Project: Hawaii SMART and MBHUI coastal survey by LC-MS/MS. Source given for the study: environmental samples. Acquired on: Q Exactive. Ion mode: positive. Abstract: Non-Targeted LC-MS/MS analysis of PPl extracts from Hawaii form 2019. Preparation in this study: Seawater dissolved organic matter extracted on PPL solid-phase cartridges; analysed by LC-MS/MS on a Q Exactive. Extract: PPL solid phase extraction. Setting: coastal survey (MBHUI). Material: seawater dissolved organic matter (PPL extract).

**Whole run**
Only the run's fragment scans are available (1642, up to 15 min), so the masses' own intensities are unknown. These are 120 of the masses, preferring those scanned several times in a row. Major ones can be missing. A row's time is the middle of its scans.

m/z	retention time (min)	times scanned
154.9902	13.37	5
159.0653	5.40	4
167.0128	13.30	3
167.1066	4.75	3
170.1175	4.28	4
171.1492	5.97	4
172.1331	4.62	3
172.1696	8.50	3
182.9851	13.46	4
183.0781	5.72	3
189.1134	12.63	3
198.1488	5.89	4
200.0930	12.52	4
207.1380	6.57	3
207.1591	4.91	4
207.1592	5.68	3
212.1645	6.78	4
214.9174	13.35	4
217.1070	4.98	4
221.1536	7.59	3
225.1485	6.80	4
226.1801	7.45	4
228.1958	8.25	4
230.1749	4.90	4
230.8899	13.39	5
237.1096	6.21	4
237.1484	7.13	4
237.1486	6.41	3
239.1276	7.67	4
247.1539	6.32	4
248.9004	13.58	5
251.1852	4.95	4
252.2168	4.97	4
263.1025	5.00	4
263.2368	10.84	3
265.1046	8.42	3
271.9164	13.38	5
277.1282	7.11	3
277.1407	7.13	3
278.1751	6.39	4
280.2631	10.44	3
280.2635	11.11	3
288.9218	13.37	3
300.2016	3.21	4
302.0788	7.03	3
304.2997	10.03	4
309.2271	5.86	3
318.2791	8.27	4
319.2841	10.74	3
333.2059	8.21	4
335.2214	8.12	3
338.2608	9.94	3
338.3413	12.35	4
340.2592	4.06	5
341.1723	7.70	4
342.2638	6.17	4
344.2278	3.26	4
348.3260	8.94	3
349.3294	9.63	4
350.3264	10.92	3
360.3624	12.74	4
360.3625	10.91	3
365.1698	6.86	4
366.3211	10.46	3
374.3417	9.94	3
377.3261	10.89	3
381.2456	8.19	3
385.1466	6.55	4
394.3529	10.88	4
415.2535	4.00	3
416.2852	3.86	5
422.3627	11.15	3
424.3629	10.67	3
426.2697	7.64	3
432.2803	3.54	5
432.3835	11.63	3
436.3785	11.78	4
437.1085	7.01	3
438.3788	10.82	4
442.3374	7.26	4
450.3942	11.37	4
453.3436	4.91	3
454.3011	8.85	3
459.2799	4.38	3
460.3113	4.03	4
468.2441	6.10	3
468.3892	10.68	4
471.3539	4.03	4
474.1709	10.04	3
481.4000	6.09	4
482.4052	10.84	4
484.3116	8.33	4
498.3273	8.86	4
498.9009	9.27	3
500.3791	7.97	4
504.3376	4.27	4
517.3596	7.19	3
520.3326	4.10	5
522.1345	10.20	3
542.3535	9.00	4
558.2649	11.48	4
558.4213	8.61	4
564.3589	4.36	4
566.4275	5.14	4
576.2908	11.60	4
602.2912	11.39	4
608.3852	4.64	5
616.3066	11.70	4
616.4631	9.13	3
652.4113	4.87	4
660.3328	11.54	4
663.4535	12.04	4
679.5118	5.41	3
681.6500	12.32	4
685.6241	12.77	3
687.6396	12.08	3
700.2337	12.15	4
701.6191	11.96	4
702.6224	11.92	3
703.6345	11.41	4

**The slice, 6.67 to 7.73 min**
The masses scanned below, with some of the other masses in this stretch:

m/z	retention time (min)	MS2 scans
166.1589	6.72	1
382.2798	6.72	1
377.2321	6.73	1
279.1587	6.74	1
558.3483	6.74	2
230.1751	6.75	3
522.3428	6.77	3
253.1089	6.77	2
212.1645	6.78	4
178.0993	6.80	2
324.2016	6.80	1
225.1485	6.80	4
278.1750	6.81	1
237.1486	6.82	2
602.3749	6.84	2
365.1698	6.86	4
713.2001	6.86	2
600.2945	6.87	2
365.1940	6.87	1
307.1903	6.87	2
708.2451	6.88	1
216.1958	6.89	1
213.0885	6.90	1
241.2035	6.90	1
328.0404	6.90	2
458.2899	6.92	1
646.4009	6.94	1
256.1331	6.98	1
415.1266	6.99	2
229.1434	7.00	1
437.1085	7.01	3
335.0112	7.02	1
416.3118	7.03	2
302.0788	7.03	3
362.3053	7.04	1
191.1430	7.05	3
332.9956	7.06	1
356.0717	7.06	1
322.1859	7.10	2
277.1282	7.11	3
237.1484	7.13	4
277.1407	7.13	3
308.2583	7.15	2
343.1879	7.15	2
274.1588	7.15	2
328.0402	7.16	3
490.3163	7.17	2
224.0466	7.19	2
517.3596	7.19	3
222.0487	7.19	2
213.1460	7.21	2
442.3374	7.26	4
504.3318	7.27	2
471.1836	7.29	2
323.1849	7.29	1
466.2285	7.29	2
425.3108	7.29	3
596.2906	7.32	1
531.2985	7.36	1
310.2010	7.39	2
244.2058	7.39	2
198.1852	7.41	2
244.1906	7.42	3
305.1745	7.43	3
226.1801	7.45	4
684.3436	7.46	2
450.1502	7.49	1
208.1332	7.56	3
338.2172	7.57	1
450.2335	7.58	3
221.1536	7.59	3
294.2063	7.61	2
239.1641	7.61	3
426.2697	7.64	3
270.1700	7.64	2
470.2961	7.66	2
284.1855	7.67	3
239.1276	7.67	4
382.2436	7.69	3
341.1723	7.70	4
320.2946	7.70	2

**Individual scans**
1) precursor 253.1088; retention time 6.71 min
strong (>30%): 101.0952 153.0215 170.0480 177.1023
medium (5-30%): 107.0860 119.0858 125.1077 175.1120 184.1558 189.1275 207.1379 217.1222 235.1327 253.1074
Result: Small ions: 125.1077 C7H13N2+, 119.0858 C9H11+, 107.0860 C8H11+. Formula candidates: C14H13N4O+ 0.09. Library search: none.

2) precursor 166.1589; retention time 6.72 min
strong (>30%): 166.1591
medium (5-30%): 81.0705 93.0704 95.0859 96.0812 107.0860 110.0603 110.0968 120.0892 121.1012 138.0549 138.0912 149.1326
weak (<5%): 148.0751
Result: Ion formula C11H20N+; adduct and structure open. May be an in-source fragment.
Peak formulas, by exact mass:
  m/z 166.1591 C11H20N+ (precursor)
  m/z 149.1326 C11H17+ (loss of NH3)
  m/z 121.1012 C9H13+ (loss of C2H7N)
  m/z 110.0968 C7H12N+ (loss of C4H8)
  m/z 107.0860 C8H11+ (loss of C3H9N)
  m/z 96.0812 C6H10N+ (loss of C5H10)
  m/z 95.0859 C7H11+ (loss of C4H9N)
  m/z 93.0704 C7H9+ (loss of C4H11N)
  m/z 81.0705 C6H9+ (loss of C5H11N)

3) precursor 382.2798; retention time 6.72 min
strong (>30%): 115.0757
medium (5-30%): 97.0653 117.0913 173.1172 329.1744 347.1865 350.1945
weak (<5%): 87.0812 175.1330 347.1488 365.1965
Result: C18H40NO7+; most likely C18H36O7 as [M+NH4]+. No structure assigned. Likely class: Organooxygen compounds.
Peak formulas, by exact mass:
  m/z 175.1330 C9H19O3+
  m/z 173.1172 C9H17O3+
  m/z 117.0913 C6H13O2+
  m/z 115.0757 C6H11O2+
  m/z 97.0653 C6H9O+
  m/z 87.0812 C5H11O+
Ranked candidates for C18H36O7 [M+NH4]+:
  CC(O)COC(C)COC(C)COC(C)COC(C)COCC1CO1 (in silico): 0.07
  CC(O)COC(C)COCC(C)OCC(C)OCC1COC(C)(C)O1: 0.04
  CC(=O)COCC(C)OCC(C)OCC(C)OCC(C)OCC(C)O (in silico): 0.03
  other: 0.86

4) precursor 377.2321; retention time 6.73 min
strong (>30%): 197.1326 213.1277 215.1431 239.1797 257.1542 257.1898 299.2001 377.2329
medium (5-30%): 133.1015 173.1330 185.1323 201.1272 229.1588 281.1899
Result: C22H33O5+; most likely C22H32O5 as [M+H]+. No structure assigned.
Peak formulas, by exact mass:
  m/z 377.2329 C22H33O5+ (precursor)
  m/z 281.1899 C20H25O+
  m/z 257.1898 C18H25O+ (loss of C4H8O4)
  m/z 257.1542 C17H21O2+ (loss of C5H12O3)
  m/z 239.1797 C18H23+ (loss of C4H10O5)
  m/z 229.1588 C16H21O+ (loss of C6H12O4)
  m/z 215.1431 C15H19O+ (loss of C7H14O4)
  m/z 213.1277 C15H17O+ (loss of C7H16O4)
  m/z 201.1272 C14H17O+ (loss of C8H16O4)
  m/z 197.1326 C15H17+ (loss of C7H16O5)
  m/z 185.1323 C14H17+ (loss of C8H16O5)
  m/z 173.1330 C13H17+
  m/z 133.1015 C10H13+

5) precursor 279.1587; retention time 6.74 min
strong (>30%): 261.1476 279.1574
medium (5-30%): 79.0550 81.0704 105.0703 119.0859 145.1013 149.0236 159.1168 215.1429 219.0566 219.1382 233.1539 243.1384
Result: Losses from the precursor: 2 H2O to 243.1384, CH2O2 to 233.1539, C2H4O2 to 219.1382, CH2O2 + H2O to 215.1429. Small ions: 159.1168 C12H15+, 145.1013 C11H13+, 119.0859 C9H11+, 105.0703 C8H9+, 81.0704 C6H9+, 79.0550 C6H7+. No formula scored well. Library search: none.

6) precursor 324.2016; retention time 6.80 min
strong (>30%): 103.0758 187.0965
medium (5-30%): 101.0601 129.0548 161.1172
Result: C14H30NO7+; most likely C14H26O7 as [M+NH4]+. No structure assigned.
Peak formulas, by exact mass:
  m/z 161.1172 C8H17O3+ (loss of C6H13NO4)
  m/z 129.0548 C6H9O3+
  m/z 103.0758 C5H11O2+
  m/z 101.0601 C5H9O2+

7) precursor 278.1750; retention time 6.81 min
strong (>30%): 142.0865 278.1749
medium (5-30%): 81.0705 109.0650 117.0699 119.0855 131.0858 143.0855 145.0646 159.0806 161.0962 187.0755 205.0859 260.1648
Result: A weak lead: FA 12:5;O2 amide of isobutylamine, C16H23NO3, [M+H]+.
Peak formulas, by exact mass:
  m/z 278.1749 C16H24NO3+ (precursor)
  m/z 260.1648 C16H22NO2+ (loss of H2O)
  m/z 205.0859 C12H13O3+ (loss of C4H11N)
  m/z 161.0962 C11H13O+ (loss of C5H11NO2)
  m/z 159.0806 C11H11O+ (loss of C5H13NO2)
  m/z 145.0646 C10H9O+ (loss of C6H15NO2)
  m/z 143.0855 C11H11+ (loss of C5H13NO3)
  m/z 142.0865 C7H12NO2+ (loss of C9H12O)
  m/z 131.0858 C10H11+ (loss of C6H13NO3)
  m/z 119.0855 C9H11+ (loss of C7H13NO3)
  m/z 117.0699 C9H9+ (loss of C7H15NO3)
  m/z 109.0650 C7H9O+ (loss of C9H15NO2)
  m/z 81.0705 C6H9+ (loss of C10H15NO3)

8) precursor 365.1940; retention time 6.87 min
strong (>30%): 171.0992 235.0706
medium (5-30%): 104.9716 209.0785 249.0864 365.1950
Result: No formula scored well. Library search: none.

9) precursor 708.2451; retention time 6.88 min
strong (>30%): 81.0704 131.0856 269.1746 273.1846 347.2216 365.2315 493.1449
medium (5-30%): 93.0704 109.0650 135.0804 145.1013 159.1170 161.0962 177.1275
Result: Small ions: 159.1170 C12H15+, 145.1013 C11H13+, 131.0856 C10H11+, 109.0650 C7H9O+, 93.0704 C7H9+, 81.0704 C6H9+. No formula scored well. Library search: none.

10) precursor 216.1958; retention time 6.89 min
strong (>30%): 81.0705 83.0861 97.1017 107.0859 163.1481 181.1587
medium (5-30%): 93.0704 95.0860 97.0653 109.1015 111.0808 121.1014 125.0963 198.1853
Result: Ion formula C12H26NO2+; adduct and structure open.
Peak formulas, by exact mass:
  m/z 198.1853 C12H24NO+ (loss of H2O)
  m/z 181.1587 C12H21O+ (loss of H2O + NH3)
  m/z 163.1481 C12H19+ (loss of 2 H2O + NH3)
  m/z 121.1014 C9H13+
  m/z 111.0808 C7H11O+
  m/z 109.1015 C8H13+
  m/z 107.0859 C8H11+
  m/z 97.1017 C7H13+ (loss of C5H13NO2)
  m/z 97.0653 C6H9O+
  m/z 95.0860 C7H11+
  m/z 93.0704 C7H9+
  m/z 83.0861 C6H11+ (loss of C6H15NO2)
  m/z 81.0705 C6H9+

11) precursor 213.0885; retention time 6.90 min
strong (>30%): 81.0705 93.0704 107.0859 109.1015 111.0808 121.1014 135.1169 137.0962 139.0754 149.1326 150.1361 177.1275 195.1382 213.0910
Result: Ion formula C12H14NaO2+; adduct and structure open. This ion alone may not settle the call.
Peak formulas, by exact mass:
  m/z 213.0910 C12H14NaO2+ (precursor)
  m/z 139.0754 C8H11O2+ (loss of C4H3Na)
  m/z 137.0962 C9H13O+ (loss of C3HNaO)
  m/z 121.1014 C9H13+ (loss of C3HNaO2)
  m/z 111.0808 C7H11O+ (loss of C5H3NaO)
  m/z 109.1015 C8H13+ (loss of C4HNaO2)
  m/z 107.0859 C8H11+ (loss of C4H3NaO2)
  m/z 93.0704 C7H9+ (loss of C5H5NaO2)
  m/z 81.0705 C6H9+ (loss of C6H5NaO2)

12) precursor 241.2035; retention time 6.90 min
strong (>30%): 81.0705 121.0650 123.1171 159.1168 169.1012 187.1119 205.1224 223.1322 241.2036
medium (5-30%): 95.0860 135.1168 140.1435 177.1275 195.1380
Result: Small ions: 140.1435 C9H18N+. No formula scored well. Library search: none.

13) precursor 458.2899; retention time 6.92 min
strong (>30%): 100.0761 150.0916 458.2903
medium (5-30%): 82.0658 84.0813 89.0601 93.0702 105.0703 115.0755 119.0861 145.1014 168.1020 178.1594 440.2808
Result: Ion formula C27H40NO5+; adduct and structure open.
Peak formulas, by exact mass:
  m/z 458.2903 C27H40NO5+ (precursor)
  m/z 440.2808 C27H38NO4+ (loss of H2O)
  m/z 178.1594 C12H20N+
  m/z 168.1020 C9H14NO2+
  m/z 150.0916 C9H12NO+
  m/z 145.1014 C11H13+
  m/z 119.0861 C9H11+
  m/z 115.0755 C6H11O2+
  m/z 105.0703 C8H9+
  m/z 100.0761 C5H10NO+
  m/z 93.0702 C7H9+
  m/z 84.0813 C5H10N+
  m/z 82.0658 C5H8N+

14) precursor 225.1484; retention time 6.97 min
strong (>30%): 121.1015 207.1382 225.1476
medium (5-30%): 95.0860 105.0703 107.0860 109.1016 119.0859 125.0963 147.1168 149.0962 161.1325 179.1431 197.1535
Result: C13H21O3+; most likely C13H20O3 as [M+H]+. No structure assigned.
Peak formulas, by exact mass:
  m/z 225.1476 C13H21O3+ (precursor)
  m/z 207.1382 C13H19O2+ (loss of H2O)
  m/z 197.1535 C12H21O2+ (loss of CO)
  m/z 179.1431 C12H19O+ (loss of CH2O2)
  m/z 161.1325 C12H17+ (loss of CH2O2 + H2O)
  m/z 149.0962 C10H13O+ (loss of C3H8O2)
  m/z 147.1168 C11H15+ (loss of C2H6O3)
  m/z 125.0963 C8H13O+ (loss of C5H8O2)
  m/z 121.1015 C9H13+ (loss of C4H8O3)
  m/z 119.0859 C9H11+ (loss of C4H10O3)
  m/z 109.1016 C8H13+ (loss of C5H8O3)
  m/z 107.0860 C8H11+ (loss of C5H10O3)
  m/z 105.0703 C8H9+ (loss of C5H12O3)
  m/z 95.0860 C7H11+ (loss of C6H10O3)

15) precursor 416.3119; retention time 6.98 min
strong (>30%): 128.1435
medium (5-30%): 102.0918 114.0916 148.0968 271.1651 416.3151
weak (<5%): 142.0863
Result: Level 4: C21H41N3O5 | [M+H]+.
Peak formulas, by exact mass:
  m/z 416.3151 C21H42N3O5+ (precursor)
  m/z 148.0968 C6H14NO3+
  m/z 142.0863 C7H12NO2+
  m/z 128.1435 C8H18N+
  m/z 114.0916 C6H12NO+
  m/z 102.0918 C5H12NO+

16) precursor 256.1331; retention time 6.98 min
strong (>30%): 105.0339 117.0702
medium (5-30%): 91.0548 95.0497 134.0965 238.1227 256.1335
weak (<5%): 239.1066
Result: C16H17NO2, seen as [M+H]+. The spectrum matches N-Benzoyl-L-phenylalaninol, O=C(NC(CO)Cc1ccccc1)c1ccccc1 (MSI level 2). Compound class: Benzenoids > Benzene and substituted derivatives.
Peak formulas, by exact mass:
  m/z 256.1335 C16H18NO2+ (precursor)
  m/z 239.1066 C16H15O2+ (loss of NH3)
  m/z 238.1227 C16H16NO+ (loss of H2O)
  m/z 134.0965 C9H12N+ (loss of C7H6O2)
  m/z 117.0702 C9H9+ (loss of C7H9NO2)
  m/z 105.0339 C7H5O+ benzoyl
  m/z 95.0497 C6H7O+ (loss of C10H11NO)
  m/z 91.0548 C7H7+ benzyl/tropylium

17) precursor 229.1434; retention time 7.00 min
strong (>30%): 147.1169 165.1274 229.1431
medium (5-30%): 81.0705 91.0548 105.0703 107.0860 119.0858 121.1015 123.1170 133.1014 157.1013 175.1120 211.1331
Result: [M+H]+ of C12H20O4. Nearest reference: FA 12:2;O2; the fit is partial. Compound class: fatty acid.
Peak formulas, by exact mass:
  m/z 229.1431 C12H21O4+ (precursor)
  m/z 175.1120 C12H15O+ (loss of 3 H2O)
  m/z 165.1274 C11H17O+ (loss of CH2O2 + H2O)
  m/z 157.1013 C12H13+
  m/z 147.1169 C11H15+
  m/z 133.1014 C10H13+
  m/z 123.1170 C9H15+ (loss of C3H6O4)
  m/z 121.1015 C9H13+ (loss of C3H8O4)
  m/z 119.0858 C9H11+
  m/z 107.0860 C8H11+ (loss of C4H10O4)
  m/z 105.0703 C8H9+
  m/z 91.0548 C7H7+
  m/z 81.0705 C6H9+ (loss of C6H12O4)

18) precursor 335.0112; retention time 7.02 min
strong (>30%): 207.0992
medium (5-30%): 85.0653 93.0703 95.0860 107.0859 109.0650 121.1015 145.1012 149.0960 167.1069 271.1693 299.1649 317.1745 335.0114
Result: Small ions: 121.1015 C9H13+, 109.0650 C7H9O+, 107.0859 C8H11+, 95.0860 C7H11+, 93.0703 C7H9+, 85.0653 C5H9O+. No formula scored well. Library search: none.

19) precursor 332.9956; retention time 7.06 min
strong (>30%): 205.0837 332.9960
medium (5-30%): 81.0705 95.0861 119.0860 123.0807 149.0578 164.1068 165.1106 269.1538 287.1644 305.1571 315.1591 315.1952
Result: Small ions: 123.0807 C8H11O+, 119.0860 C9H11+, 95.0861 C7H11+, 81.0705 C6H9+. No formula scored well. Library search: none.

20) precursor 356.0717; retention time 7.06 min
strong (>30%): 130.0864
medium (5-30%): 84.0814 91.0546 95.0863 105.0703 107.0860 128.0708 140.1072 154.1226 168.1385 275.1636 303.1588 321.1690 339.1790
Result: Small ions: 140.1072 C8H14NO+, 130.0864 C6H12NO2+, 128.0708 C6H10NO2+, 107.0860 C8H11+, 105.0703 C8H9+, 95.0863 C7H11+, 91.0546 C7H7+, 84.0814 C5H10N+. Formula candidates: C16H19ClNO4S+ 0.16. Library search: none.

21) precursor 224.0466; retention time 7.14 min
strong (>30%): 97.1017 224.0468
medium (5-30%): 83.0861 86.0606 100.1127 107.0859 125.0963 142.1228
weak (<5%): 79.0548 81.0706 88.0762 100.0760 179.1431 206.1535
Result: Ion formula probably C8H17BrNO+. What was isolated is the M+2 isotope of that ion.

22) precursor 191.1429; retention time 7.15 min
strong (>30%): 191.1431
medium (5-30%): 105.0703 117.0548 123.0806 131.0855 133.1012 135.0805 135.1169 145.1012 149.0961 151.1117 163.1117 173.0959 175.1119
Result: Ion formula C13H19O+; adduct and structure open.
Peak formulas, by exact mass:
  m/z 191.1431 C13H19O+ (precursor)
  m/z 175.1119 C12H15O+ (loss of CH4)
  m/z 163.1117 C11H15O+ (loss of C2H4)
  m/z 151.1117 C10H15O+ (loss of C3H4)
  m/z 149.0961 C10H13O+ (loss of C3H6)
  m/z 145.1012 C11H13+ (loss of C2H6O)
  m/z 135.1169 C10H15+ (loss of C3H4O)
  m/z 135.0805 C9H11O+ (loss of C4H8)
  m/z 133.1012 C10H13+ (loss of C3H6O)
  m/z 131.0855 C10H11+ (loss of C3H8O)
  m/z 123.0806 C8H11O+ (loss of C5H8)
  m/z 105.0703 C8H9+ (loss of C5H10O)

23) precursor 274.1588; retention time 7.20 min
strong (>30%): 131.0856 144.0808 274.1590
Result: C20H20N+; most likely C20H19N as [M+H]+. No structure assigned.
Peak formulas, by exact mass:
  m/z 274.1590 C20H20N+ (precursor)
  m/z 144.0808 C10H10N+ (loss of C10H10)
  m/z 131.0856 C10H11+ (loss of C10H9N)

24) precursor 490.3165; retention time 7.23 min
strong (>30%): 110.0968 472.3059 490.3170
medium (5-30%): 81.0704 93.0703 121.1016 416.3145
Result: Ion formula C28H44NO6+; adduct and structure open.
Peak formulas, by exact mass:
  m/z 490.3170 C28H44NO6+ (precursor)
  m/z 472.3059 C28H42NO5+ (loss of H2O)
  m/z 121.1016 C9H13+
  m/z 110.0968 C7H12N+
  m/z 93.0703 C7H9+
  m/z 81.0704 C6H9+

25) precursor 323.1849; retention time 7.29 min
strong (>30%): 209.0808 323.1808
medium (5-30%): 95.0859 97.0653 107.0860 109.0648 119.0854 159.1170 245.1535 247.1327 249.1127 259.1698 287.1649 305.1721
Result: Losses from the precursor: 2 H2O to 287.1649, CH2O2 + H2O to 259.1698. Small ions: 159.1170 C12H15+, 119.0854 C9H11+, 109.0648 C7H9O+, 107.0860 C8H11+, 97.0653 C6H9O+, 95.0859 C7H11+. No formula scored well. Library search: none.

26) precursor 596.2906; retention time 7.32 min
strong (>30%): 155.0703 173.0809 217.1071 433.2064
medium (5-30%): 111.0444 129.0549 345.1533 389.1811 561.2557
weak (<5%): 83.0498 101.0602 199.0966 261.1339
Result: C26H46NO14+; most likely C26H42O14 as [M+NH4]+. No structure assigned. Likely class: Carboxylic acids and derivatives.
Peak formulas, by exact mass:
  m/z 561.2557 C26H41O13+ (loss of H2O + NH3)
  m/z 389.1811 C18H29O9+
  m/z 261.1339 C12H21O6+
  m/z 217.1071 C10H17O5+
  m/z 199.0966 C10H15O4+
  m/z 173.0809 C8H13O4+
  m/z 155.0703 C8H11O3+
  m/z 129.0549 C6H9O3+
  m/z 111.0444 C6H7O2+
  m/z 101.0602 C5H9O2+
  m/z 83.0498 C5H7O+
Ranked candidates for C26H42O14 [M+NH4]+:
  O=C(O)CCCCC(=O)OCCOCCOC(=O)CCCCC(=O)OCCOCCOC(=O)CCCCC(=O)O (in silico): 0.19
  other: 0.81

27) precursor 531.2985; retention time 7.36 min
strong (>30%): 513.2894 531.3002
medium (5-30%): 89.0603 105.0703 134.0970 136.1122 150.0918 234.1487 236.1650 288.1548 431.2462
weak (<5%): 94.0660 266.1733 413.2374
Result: Losses from the precursor: H2O to 513.2894. Small ions: 150.0918 C9H12NO+, 136.1122 C9H14N+, 134.0970 C9H12N+, 105.0703 C8H9+, 94.0660 C6H8N+, 89.0603 C4H9O2+. No formula scored well. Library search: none.

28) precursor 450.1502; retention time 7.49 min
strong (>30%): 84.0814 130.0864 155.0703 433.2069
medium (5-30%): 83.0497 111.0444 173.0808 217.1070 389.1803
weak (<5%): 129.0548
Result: Small ions: 130.0864 C6H12NO2+, 111.0444 C6H7O2+, 84.0814 C5H10N+, 83.0497 C5H7O+. No formula scored well. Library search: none.

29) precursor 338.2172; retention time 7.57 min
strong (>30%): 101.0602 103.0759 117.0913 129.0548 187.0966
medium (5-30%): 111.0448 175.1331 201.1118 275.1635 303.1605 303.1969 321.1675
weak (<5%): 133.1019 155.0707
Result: C15H32NO7+; most likely C15H28O7 as [M+NH4]+. No structure assigned.
Peak formulas, by exact mass:
  m/z 175.1331 C9H19O3+ (loss of C6H13NO4)
  m/z 155.0707 C8H11O3+
  m/z 133.1019 C10H13+
  m/z 129.0548 C6H9O3+
  m/z 117.0913 C6H13O2+
  m/z 111.0448 C6H7O2+
  m/z 103.0759 C5H11O2+
  m/z 101.0602 C5H9O2+

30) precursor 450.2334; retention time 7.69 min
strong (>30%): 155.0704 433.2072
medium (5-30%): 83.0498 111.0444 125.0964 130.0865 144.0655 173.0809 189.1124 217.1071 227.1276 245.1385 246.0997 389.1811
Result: Ion formula C20H36NO10+; adduct and structure open. Likely class: Carboxylic acids and derivatives.
Peak formulas, by exact mass:
  m/z 433.2072 C20H33O10+ (loss of NH3)
  m/z 389.1811 C18H29O9+ (loss of C2H7NO)
  m/z 245.1385 C12H21O5+
  m/z 227.1276 C12H19O4+
  m/z 217.1071 C10H17O5+
  m/z 189.1124 C9H17O4+
  m/z 173.0809 C8H13O4+
  m/z 155.0704 C8H11O3+
  m/z 125.0964 C8H13O+
  m/z 111.0444 C6H7O2+
  m/z 83.0498 C5H7O+

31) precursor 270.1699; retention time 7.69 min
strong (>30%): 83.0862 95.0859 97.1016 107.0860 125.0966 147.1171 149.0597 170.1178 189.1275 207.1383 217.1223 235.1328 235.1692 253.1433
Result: Ion formula C14H24NO4+; adduct and structure open.
Peak formulas, by exact mass:
  m/z 235.1328 C14H19O3+ (loss of H2O + NH3)
  m/z 217.1223 C14H17O2+ (loss of 2 H2O + NH3)
  m/z 207.1383 C13H19O2+ (loss of CH5NO2)
  m/z 189.1275 C13H17O+
  m/z 170.1178 C9H16NO2+ (loss of C5H8O2)
  m/z 147.1171 C11H15+ (loss of C3H9NO4)
  m/z 125.0966 C8H13O+ (loss of C6H11NO3)
  m/z 107.0860 C8H11+ (loss of C6H13NO4)
  m/z 97.1016 C7H13+ (loss of C7H11NO4)
  m/z 95.0859 C7H11+ (loss of C7H13NO4)
  m/z 83.0862 C6H11+ (loss of C8H13NO4)

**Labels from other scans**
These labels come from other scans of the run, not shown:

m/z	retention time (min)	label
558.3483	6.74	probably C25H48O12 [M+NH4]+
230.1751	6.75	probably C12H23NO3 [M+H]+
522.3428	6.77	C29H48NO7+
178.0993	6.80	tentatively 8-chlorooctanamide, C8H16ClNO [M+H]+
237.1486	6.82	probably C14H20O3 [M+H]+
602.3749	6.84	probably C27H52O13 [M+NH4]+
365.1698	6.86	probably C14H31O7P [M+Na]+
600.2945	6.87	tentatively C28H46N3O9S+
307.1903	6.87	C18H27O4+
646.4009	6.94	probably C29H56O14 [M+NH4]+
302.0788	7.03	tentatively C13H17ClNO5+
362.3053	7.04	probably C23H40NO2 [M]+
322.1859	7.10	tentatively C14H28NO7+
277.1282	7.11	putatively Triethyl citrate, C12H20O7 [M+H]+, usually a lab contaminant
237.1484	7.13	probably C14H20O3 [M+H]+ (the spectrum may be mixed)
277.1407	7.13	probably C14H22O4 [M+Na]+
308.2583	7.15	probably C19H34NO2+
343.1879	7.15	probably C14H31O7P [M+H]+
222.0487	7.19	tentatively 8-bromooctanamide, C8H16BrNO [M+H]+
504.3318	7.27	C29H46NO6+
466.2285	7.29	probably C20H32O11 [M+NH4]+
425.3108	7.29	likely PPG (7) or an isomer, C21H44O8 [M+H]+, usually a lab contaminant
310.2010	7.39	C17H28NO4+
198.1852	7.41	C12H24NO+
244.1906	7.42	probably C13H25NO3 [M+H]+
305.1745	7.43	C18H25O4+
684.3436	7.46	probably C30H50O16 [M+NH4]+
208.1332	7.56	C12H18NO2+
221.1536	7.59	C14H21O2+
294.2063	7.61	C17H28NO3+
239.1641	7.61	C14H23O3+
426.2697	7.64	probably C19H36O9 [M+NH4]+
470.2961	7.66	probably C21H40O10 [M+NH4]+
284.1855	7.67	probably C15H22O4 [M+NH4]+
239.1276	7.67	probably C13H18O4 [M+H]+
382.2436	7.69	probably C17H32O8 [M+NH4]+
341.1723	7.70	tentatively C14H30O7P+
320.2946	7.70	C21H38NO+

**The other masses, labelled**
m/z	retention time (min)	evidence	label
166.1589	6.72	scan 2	C11H20N+
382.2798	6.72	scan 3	probably C18H36O7 [M+NH4]+
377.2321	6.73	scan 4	probably C22H32O5 [M+H]+
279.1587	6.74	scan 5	unassigned
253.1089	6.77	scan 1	unassigned
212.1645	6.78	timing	probably [M+H-H2O]+ of the molecule that gives 230.1751 (C12H23NO3)
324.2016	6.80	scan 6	probably C14H26O7 [M+NH4]+
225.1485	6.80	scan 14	probably C13H20O3 [M+H]+
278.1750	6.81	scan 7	tentatively FA 12:5;O2 amide of isobutylamine, C16H23NO3 [M+H]+
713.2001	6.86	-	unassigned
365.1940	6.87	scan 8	unassigned
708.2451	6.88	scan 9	unassigned
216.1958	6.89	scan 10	C12H26NO2+
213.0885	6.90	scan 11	probably C12H14NaO2+
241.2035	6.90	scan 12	unassigned
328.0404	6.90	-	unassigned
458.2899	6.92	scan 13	C27H40NO5+
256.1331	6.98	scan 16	putatively N-Benzoyl-L-phenylalaninol, C16H17NO2 [M+H]+
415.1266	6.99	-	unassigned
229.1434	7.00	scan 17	tentatively FA 12:2;O2 or an isomer, C12H20O4 [M+H]+
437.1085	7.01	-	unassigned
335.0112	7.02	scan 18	unassigned
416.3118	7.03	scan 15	probably C21H41N3O5 [M+H]+
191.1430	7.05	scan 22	C13H19O+
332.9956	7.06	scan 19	unassigned
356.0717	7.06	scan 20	unassigned
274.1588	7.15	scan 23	probably C20H19N [M+H]+
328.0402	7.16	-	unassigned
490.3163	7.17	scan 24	C28H44NO6+
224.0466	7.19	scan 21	perhaps an isotope peak of C8H17BrNO+
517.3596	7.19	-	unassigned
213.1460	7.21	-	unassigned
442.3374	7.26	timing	probably [M+NH4]+ of the molecule that gives 425.3108 (likely PPG (7) or an isomer), usually a lab contaminant
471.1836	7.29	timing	probably [M+Na]+ of the molecule that gives 466.2285 (C20H32O11)
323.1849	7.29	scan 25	unassigned
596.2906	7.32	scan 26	probably C26H42O14 [M+NH4]+
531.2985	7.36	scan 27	unassigned
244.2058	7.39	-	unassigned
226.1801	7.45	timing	probably [M+H-H2O]+ of the molecule that gives 244.1906 (C13H25NO3)
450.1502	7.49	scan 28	unassigned
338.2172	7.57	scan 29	probably C15H28O7 [M+NH4]+
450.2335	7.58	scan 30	C20H36NO10+
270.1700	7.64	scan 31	C14H24NO4+

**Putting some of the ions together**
- At 6.75 min, 2 masses probably come from one molecule, C12H23NO3: 230.1751 [M+H]+ and 212.1645 [M+H-H2O]+.
- At 7.29 min, 2 masses probably come from one molecule, C20H32O11: 466.2285 [M+NH4]+ and 471.1836 [M+Na]+.
- At 7.29 min, 2 masses probably come from one molecule, likely PPG (7) or an isomer (C21H44O8), usually a lab contaminant: 425.3108 [M+H]+ and 442.3374 [M+NH4]+.
- At 7.42 min, 2 masses probably come from one molecule, C13H25NO3: 244.1906 [M+H]+ and 226.1801 [M+H-H2O]+.